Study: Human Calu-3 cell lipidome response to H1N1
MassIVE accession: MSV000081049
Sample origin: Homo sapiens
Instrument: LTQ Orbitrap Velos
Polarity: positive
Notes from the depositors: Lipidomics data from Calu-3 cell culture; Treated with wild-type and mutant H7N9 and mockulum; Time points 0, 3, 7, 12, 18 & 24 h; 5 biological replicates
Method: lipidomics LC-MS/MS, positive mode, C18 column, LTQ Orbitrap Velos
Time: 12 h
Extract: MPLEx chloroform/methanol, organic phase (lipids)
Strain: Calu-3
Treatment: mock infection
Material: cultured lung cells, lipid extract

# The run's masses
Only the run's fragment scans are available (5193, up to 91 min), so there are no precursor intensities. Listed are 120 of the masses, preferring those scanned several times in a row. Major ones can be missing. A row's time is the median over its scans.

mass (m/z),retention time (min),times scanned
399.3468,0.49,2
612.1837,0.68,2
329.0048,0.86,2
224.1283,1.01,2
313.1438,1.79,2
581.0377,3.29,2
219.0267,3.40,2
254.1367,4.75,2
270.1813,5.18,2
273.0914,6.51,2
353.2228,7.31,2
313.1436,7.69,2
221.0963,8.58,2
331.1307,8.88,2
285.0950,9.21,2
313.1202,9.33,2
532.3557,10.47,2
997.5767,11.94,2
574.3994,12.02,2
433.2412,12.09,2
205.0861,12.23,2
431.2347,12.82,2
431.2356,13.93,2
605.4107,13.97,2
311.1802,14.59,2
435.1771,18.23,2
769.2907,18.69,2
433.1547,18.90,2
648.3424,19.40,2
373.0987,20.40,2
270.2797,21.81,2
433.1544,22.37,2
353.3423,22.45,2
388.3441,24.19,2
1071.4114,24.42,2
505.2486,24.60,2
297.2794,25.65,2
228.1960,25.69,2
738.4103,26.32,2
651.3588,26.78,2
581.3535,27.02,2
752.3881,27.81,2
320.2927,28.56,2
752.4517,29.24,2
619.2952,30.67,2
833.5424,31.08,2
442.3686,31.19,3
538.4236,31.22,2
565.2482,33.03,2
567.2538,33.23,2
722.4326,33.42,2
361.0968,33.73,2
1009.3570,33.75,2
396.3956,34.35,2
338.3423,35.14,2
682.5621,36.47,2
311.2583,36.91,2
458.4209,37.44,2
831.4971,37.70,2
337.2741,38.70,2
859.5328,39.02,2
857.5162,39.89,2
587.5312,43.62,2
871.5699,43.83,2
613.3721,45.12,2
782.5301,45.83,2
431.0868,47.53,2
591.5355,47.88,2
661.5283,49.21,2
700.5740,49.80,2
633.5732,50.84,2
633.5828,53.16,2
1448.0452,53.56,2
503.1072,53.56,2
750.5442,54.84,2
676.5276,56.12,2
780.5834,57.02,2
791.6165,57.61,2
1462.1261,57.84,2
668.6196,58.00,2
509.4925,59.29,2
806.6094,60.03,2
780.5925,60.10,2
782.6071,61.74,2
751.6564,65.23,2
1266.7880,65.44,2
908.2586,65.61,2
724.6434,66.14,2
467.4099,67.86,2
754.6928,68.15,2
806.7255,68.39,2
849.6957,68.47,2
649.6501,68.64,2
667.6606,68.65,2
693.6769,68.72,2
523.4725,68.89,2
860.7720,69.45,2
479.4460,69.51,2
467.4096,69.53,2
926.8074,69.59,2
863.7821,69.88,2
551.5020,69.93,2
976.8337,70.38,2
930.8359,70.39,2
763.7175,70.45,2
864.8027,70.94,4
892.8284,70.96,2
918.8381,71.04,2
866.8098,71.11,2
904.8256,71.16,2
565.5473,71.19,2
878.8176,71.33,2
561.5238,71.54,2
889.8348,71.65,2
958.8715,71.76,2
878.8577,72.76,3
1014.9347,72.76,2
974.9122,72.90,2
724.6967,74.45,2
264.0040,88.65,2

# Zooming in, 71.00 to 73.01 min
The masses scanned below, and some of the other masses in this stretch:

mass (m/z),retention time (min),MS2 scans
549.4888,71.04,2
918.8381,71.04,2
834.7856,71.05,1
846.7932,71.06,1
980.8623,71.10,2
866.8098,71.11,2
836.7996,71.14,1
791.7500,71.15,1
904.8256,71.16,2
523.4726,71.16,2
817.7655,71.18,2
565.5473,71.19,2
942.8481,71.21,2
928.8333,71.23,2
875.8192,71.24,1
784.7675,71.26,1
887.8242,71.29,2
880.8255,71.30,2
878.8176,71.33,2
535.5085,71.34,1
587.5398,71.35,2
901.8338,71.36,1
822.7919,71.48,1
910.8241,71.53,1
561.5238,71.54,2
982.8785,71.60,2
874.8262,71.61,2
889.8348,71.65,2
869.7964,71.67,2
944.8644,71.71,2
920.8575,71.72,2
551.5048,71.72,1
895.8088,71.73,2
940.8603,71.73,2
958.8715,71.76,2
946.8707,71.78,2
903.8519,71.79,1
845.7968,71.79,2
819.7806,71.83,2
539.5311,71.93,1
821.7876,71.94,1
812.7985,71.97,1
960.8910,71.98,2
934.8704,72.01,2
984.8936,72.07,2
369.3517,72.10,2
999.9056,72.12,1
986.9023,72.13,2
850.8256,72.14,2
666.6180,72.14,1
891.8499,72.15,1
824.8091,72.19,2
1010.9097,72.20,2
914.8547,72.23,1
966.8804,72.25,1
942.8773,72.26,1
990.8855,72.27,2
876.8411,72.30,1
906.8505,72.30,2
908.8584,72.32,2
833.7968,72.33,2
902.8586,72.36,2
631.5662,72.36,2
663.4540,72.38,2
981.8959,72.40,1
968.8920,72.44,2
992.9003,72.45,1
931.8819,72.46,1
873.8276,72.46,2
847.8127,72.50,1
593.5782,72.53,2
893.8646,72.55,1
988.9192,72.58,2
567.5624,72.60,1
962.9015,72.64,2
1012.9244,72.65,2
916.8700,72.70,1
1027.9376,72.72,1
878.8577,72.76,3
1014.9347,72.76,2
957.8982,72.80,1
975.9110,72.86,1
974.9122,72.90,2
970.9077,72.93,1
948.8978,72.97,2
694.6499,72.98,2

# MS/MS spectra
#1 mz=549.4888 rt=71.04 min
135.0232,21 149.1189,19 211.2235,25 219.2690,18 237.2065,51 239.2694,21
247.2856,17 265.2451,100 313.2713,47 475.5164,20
The ion is C35H65O4+. A better scan would help confirm this.

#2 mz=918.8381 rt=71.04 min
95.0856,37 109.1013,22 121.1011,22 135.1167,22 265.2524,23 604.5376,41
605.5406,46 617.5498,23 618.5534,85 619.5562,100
The ion is C58H110NO6+. (p = 0.94) Likely class: Glycerolipids. What was isolated is the M+2 isotope of that ion.

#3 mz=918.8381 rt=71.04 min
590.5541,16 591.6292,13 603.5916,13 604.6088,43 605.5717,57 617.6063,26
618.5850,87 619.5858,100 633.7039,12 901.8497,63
Best ion formula, uncertain: C58H110NO6+. What was isolated is the M+2 isotope of that ion.

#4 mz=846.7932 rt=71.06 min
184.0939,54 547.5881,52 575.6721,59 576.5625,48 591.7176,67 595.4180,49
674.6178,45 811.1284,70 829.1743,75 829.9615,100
Best ion formula, uncertain: C54H104NO5+.

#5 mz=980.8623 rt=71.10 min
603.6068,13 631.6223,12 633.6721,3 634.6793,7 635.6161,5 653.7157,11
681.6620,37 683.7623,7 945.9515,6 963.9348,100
The ion is C63H114NO6+. A better scan would help confirm this. Some main peaks are unassigned, so the spectrum may be mixed.

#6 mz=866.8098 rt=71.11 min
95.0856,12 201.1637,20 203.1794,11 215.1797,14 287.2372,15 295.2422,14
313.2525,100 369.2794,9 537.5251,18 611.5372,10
Best ion formula, uncertain: C54H106NO6+.

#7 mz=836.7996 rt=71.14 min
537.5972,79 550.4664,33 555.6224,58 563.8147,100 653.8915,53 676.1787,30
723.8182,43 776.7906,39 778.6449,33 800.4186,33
Best ion formula, uncertain: C53H104NO5+. What was isolated is the M+2 isotope of that ion.

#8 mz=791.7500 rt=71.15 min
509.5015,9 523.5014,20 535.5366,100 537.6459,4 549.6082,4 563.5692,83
Best ion formula, uncertain: C51H99O5+. A better scan would help confirm this. Some main peaks are unassigned, so the spectrum may be mixed.

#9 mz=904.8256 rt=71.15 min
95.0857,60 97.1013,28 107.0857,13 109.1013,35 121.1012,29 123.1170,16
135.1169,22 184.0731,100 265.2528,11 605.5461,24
By mass alone: 135.1169 C10H15+, 123.1170 C9H15+, 121.1012 C9H13+, 109.1013 C8H13+, 107.0857 C8H11+, 97.1013 C7H13+, 95.0857 C7H11+.

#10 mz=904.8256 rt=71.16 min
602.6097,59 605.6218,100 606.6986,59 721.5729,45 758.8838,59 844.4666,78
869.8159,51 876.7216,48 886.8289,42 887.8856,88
Best ion formula, uncertain: C57H108NO6+. What was isolated is the M+2 isotope of that ion.

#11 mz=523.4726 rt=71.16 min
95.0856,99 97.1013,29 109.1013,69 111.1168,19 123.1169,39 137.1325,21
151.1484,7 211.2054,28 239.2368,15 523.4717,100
Best ion formula, uncertain: C33H63O4+.
Assigned peaks:
- m/z 95.0856 C7H11+
- m/z 97.1013 C7H13+
- m/z 109.1013 C8H13+
- m/z 111.1168 C8H15+
- m/z 123.1169 C9H15+
- m/z 137.1325 C10H17+
- m/z 151.1484 C11H19+
- m/z 211.2054 C14H27O+
- m/z 239.2368 C16H31O+
- m/z 523.4717 C33H63O4+ precursor

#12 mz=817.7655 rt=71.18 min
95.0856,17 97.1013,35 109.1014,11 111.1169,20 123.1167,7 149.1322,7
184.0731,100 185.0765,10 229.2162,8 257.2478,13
By mass alone: 149.1322 C11H17+, 123.1167 C9H15+, 111.1169 C8H15+, 109.1014 C8H13+, 97.1013 C7H13+, 95.0856 C7H11+.

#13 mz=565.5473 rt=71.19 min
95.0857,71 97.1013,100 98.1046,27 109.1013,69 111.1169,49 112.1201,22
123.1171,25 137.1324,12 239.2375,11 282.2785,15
By mass alone: 137.1324 C10H17+, 123.1171 C9H15+, 111.1169 C8H15+, 109.1013 C8H13+, 97.1013 C7H13+, 95.0857 C7H11+.

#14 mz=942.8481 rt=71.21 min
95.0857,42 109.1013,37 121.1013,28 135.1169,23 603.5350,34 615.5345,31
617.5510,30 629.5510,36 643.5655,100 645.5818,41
[M+NH4]+ of TG 57:4, C60H108O6 (rule-based lipid annotation).
Assigned peaks:
- m/z 95.0857 C7H11+
- m/z 109.1013 C8H13+
- m/z 121.1013 C9H13+
- m/z 135.1169 C10H15+
- m/z 603.5350 C39H71O4+
- m/z 615.5345 C40H71O4+
- m/z 617.5510 C40H73O4+
- m/z 629.5510 C41H73O4+
- m/z 643.5655 C42H75O4+
- m/z 645.5818 C42H77O4+

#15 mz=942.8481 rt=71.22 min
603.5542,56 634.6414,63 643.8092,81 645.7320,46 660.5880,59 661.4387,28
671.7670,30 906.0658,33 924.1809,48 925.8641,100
Best ion formula, uncertain: C60H112NO6+.

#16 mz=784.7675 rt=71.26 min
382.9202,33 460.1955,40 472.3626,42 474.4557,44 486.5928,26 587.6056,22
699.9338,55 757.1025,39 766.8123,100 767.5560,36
Best ion formula, uncertain: C49H100NO5+. What was isolated is the M+2 isotope of that ion.

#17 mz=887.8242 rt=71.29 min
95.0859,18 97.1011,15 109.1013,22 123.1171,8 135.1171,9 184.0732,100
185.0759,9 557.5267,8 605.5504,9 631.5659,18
By mass alone: 135.1171 C10H15+, 123.1171 C9H15+, 109.1013 C8H13+, 97.1011 C7H13+, 95.0859 C7H11+.

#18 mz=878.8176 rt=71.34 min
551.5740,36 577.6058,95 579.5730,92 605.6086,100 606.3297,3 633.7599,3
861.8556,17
The ion is C55H108NO6+. A better scan would help confirm this. (p = 0.94).
Assigned peaks:
- m/z 551.5740 C37H75O2+
- m/z 579.5730 C38H75O3+

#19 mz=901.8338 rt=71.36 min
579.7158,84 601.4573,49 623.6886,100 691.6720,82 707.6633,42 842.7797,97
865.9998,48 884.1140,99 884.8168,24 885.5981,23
Best ion formula, uncertain: C57H109N2O5+. Another ion of the same compound would help confirm this.

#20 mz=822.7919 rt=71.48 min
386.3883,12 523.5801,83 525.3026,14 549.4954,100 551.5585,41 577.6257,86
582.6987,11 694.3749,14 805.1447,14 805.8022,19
Best ion formula, uncertain: C52H104NO5+.

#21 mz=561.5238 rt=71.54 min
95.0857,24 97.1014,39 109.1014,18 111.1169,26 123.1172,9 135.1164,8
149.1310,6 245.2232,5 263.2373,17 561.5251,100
Best ion formula, uncertain: C37H69O3+. Another ion of the same compound would help confirm this. (p = 0.54).
Assigned peaks:
- m/z 95.0857 C7H11+
- m/z 97.1014 C7H13+
- m/z 109.1014 C8H13+
- m/z 111.1169 C8H15+
- m/z 123.1172 C9H15+
- m/z 135.1164 C10H15+
- m/z 263.2373 C18H31O+
- m/z 561.5251 C37H69O3+ precursor

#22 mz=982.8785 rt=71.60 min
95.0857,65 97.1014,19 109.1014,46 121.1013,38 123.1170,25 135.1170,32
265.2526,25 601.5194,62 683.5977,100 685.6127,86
[M+NH4]+ of TG 60:5, C63H112O6 (rule-based lipid annotation).
Assigned peaks:
- m/z 95.0857 C7H11+
- m/z 97.1014 C7H13+
- m/z 109.1014 C8H13+
- m/z 121.1013 C9H13+
- m/z 123.1170 C9H15+
- m/z 135.1170 C10H15+
- m/z 265.2526 C18H33O+
- m/z 601.5194 C39H69O4+
- m/z 683.5977 C45H79O4+
- m/z 685.6127 C45H81O4+

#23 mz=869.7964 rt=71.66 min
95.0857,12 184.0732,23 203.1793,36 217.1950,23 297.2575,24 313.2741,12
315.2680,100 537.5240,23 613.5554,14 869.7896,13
Ion C57H105O5+, likely [M+H]+ of C57H104O5; structure open. (p = 0.95). Likely class: Glycerolipids.
Assigned peaks:
- m/z 95.0857 C7H11+
- m/z 203.1793 C15H23+
- m/z 217.1950 C16H25+
- m/z 297.2575 C22H33+
- m/z 313.2741 C19H37O3+
- m/z 315.2680 C22H35O+
- m/z 537.5240 C35H69O3+
- m/z 613.5554 C41H73O3+
- m/z 869.7896 C57H105O5+ precursor

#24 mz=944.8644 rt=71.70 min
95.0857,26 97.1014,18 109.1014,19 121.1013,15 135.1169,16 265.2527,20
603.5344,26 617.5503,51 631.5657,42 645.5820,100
[M+NH4]+ of TG 57:3, C60H110O6 (rule-based lipid annotation). Only the total of carbons and double bonds is known.
Assigned peaks:
- m/z 95.0857 C7H11+
- m/z 97.1014 C7H13+
- m/z 109.1014 C8H13+
- m/z 121.1013 C9H13+
- m/z 135.1169 C10H15+
- m/z 265.2527 C18H33O+
- m/z 603.5344 C39H71O4+
- m/z 617.5503 C40H73O4+
- m/z 631.5657 C41H75O4+
- m/z 645.5820 C42H77O4+

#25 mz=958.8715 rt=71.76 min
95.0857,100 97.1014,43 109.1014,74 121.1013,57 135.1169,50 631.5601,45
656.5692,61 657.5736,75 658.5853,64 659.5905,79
Best ion formula, uncertain: C61H114NO6+. What was isolated is the M+2 isotope of that ion. (p = 0.61)

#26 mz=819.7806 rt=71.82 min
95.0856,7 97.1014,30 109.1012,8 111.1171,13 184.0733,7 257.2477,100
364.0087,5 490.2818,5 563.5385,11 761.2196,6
Ion C53H103O5+, likely [M+H]+ of C53H102O5; structure open. (p = 0.91). Likely class: Glycerolipids.
Assigned peaks:
- m/z 95.0856 C7H11+
- m/z 97.1014 C7H13+
- m/z 109.1012 C8H13+
- m/z 111.1171 C8H15+
- m/z 257.2477 C16H33O2+
- m/z 563.5385 C37H71O3+

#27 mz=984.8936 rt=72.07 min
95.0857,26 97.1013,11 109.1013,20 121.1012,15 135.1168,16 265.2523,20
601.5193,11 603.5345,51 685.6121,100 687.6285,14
triacylglycerol; TG 60:4; C63H114O6; [M+NH4]+.
Assigned peaks:
- m/z 95.0857 C7H11+
- m/z 97.1013 C7H13+
- m/z 109.1013 C8H13+
- m/z 121.1012 C9H13+
- m/z 135.1168 C10H15+
- m/z 265.2523 C18H33O+
- m/z 601.5193 C39H69O4+
- m/z 603.5345 C39H71O4+
- m/z 685.6121 C45H81O4+
- m/z 687.6285 C45H83O4+

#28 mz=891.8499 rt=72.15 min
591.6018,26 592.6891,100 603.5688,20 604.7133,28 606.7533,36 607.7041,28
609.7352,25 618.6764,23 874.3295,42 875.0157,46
Best ion formula, uncertain: C56H111N2O5+. Another ion of the same compound would help confirm this.

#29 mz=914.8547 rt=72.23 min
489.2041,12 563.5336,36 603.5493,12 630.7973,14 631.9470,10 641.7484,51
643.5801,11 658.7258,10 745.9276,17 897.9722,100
Best ion formula, uncertain: C59H112NO5+. Another ion of the same compound would help confirm this. Some main peaks are unassigned, so the spectrum may be mixed.

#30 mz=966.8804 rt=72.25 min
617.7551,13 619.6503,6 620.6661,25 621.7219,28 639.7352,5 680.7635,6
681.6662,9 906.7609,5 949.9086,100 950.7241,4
Best ion formula, uncertain: C63H114NO5+. What was isolated is the M+2 isotope of that ion.

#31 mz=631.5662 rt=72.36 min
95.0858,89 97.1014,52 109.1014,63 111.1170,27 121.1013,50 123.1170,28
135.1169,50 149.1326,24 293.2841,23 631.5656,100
Best ion formula, uncertain: C41H75O4+.
Assigned peaks:
- m/z 95.0858 C7H11+
- m/z 97.1014 C7H13+
- m/z 109.1014 C8H13+
- m/z 111.1170 C8H15+
- m/z 121.1013 C9H13+
- m/z 123.1170 C9H15+
- m/z 135.1169 C10H15+
- m/z 149.1326 C11H17+
- m/z 293.2841 C20H37O+
- m/z 631.5656 C41H75O4+ precursor

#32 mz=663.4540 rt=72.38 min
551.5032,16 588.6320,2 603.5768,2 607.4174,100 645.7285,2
The ion is C42H64O4P+. A better scan would help confirm this.

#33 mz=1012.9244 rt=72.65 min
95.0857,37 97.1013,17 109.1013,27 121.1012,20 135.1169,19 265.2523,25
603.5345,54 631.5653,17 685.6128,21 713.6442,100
[M+NH4]+ of TG 62:4, C65H118O6 (rule-based lipid annotation). Sum composition; the individual chains are not resolved.
Assigned peaks:
- m/z 95.0857 C7H11+
- m/z 97.1013 C7H13+
- m/z 109.1013 C8H13+
- m/z 121.1012 C9H13+
- m/z 135.1169 C10H15+
- m/z 265.2523 C18H33O+
- m/z 603.5345 C39H71O4+
- m/z 631.5653 C41H75O4+
- m/z 685.6128 C45H81O4+
- m/z 713.6442 C47H85O4+

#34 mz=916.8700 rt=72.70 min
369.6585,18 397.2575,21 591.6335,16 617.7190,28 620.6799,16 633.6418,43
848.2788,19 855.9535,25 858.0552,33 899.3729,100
Best ion formula, uncertain: C59H114NO5+. A better scan would help confirm this. Some main peaks are unassigned, so the spectrum may be mixed.

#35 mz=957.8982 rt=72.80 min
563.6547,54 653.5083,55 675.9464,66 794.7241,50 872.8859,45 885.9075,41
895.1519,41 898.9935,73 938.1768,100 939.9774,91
Best ion formula, uncertain: C61H117N2O5+. Another ion of the same compound would help confirm this.

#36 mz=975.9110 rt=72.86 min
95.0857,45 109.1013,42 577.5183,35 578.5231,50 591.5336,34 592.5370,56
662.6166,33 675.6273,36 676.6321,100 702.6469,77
Best ion formula, uncertain: C62H120NO6+. What was isolated is the M+1 isotope of that ion. (p = 0.88)

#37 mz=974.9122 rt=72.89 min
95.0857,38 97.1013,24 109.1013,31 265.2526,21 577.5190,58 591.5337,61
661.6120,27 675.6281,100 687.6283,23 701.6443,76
Lipid: TG 59:2 (C62H116O6, [M+NH4]+).
Assigned peaks:
- m/z 95.0857 C7H11+
- m/z 97.1013 C7H13+
- m/z 109.1013 C8H13+
- m/z 265.2526 C18H33O+
- m/z 577.5190 C37H69O4+
- m/z 591.5337 C38H71O4+
- m/z 661.6120 C43H81O4+
- m/z 675.6281 C44H83O4+
- m/z 687.6283 C45H83O4+
- m/z 701.6443 C46H85O4+

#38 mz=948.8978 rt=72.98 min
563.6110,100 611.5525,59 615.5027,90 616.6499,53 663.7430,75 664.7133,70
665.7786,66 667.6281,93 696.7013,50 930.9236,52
Ion C60H118NO6+, likely [M+NH4]+ of C60H114O6; structure open.

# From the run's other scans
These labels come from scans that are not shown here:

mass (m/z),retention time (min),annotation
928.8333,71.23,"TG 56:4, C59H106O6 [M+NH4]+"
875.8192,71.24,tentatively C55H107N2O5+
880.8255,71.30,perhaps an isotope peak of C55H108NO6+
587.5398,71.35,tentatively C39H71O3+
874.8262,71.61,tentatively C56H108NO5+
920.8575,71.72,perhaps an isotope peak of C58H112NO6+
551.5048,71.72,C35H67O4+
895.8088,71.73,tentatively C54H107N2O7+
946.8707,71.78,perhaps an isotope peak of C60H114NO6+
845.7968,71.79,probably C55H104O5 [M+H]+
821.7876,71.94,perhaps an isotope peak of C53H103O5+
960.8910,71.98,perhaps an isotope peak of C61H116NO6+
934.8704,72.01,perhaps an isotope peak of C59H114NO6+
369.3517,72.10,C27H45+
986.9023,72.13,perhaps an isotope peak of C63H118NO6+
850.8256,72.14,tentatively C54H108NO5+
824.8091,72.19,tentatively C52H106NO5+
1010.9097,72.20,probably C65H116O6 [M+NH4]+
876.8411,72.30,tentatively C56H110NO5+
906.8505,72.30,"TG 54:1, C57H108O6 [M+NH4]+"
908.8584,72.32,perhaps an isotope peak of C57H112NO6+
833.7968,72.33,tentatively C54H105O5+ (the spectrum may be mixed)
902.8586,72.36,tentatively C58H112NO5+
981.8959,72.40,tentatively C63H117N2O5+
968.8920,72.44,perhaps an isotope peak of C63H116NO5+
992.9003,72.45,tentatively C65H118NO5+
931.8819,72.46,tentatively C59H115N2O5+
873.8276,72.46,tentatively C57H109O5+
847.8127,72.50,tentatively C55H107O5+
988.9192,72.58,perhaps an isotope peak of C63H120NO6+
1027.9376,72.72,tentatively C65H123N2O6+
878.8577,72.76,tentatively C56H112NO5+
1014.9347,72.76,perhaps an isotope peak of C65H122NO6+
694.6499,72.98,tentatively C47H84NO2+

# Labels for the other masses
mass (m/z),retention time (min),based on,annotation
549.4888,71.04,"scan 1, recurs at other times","probably C35H65O4+ (perhaps background, or a peak's tail)"
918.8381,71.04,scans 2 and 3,perhaps an isotope peak of C58H110NO6+
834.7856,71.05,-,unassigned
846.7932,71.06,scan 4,tentatively C54H104NO5+
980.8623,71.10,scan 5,probably C63H114NO6+ (the spectrum may be mixed)
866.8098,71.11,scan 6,perhaps an isotope peak of C54H106NO6+
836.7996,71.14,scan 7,perhaps an isotope peak of C53H104NO5+
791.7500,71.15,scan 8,tentatively C51H99O5+ (the spectrum may be mixed)
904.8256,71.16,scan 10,perhaps an isotope peak of C57H108NO6+
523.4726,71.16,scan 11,tentatively C33H63O4+
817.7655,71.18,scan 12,unassigned
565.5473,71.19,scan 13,unassigned
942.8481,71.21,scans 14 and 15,"TG 57:4, C60H108O6 [M+NH4]+"
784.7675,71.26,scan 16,perhaps an isotope peak of C49H100NO5+
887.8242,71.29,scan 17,unassigned
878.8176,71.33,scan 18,probably C55H108NO6+
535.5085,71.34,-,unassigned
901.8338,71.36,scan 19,tentatively C57H109N2O5+
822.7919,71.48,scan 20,tentatively C52H104NO5+
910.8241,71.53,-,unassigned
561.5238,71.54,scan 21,tentatively C37H69O3+
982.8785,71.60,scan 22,"TG 60:5, C63H112O6 [M+NH4]+"
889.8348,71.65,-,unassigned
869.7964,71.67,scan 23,probably C57H104O5 [M+H]+
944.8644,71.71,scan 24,"TG 57:3, C60H110O6 [M+NH4]+"
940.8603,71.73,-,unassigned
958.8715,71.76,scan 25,perhaps an isotope peak of C61H114NO6+
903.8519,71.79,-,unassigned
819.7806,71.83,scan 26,probably C53H102O5 [M+H]+
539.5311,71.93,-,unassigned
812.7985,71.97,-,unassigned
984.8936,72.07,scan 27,"TG 60:4, C63H114O6 [M+NH4]+"
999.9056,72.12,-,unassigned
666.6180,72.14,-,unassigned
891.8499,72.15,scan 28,tentatively C56H111N2O5+
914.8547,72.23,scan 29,tentatively C59H112NO5+ (the spectrum may be mixed)
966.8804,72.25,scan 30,perhaps an isotope peak of C63H114NO5+
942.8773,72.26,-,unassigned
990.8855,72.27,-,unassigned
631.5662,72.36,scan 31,tentatively C41H75O4+
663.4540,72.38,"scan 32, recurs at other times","probably C42H64O4P+ (perhaps background, or a peak's tail)"
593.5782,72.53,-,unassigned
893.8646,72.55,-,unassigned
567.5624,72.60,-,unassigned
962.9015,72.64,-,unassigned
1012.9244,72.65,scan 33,"TG 62:4, C65H118O6 [M+NH4]+"
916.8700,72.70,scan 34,tentatively C59H114NO5+ (the spectrum may be mixed)
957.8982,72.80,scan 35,tentatively C61H117N2O5+
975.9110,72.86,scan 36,perhaps an isotope peak of C62H120NO6+
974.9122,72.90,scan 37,"TG 59:2, C62H116O6 [M+NH4]+"
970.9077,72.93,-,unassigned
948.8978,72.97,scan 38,probably C60H114O6 [M+NH4]+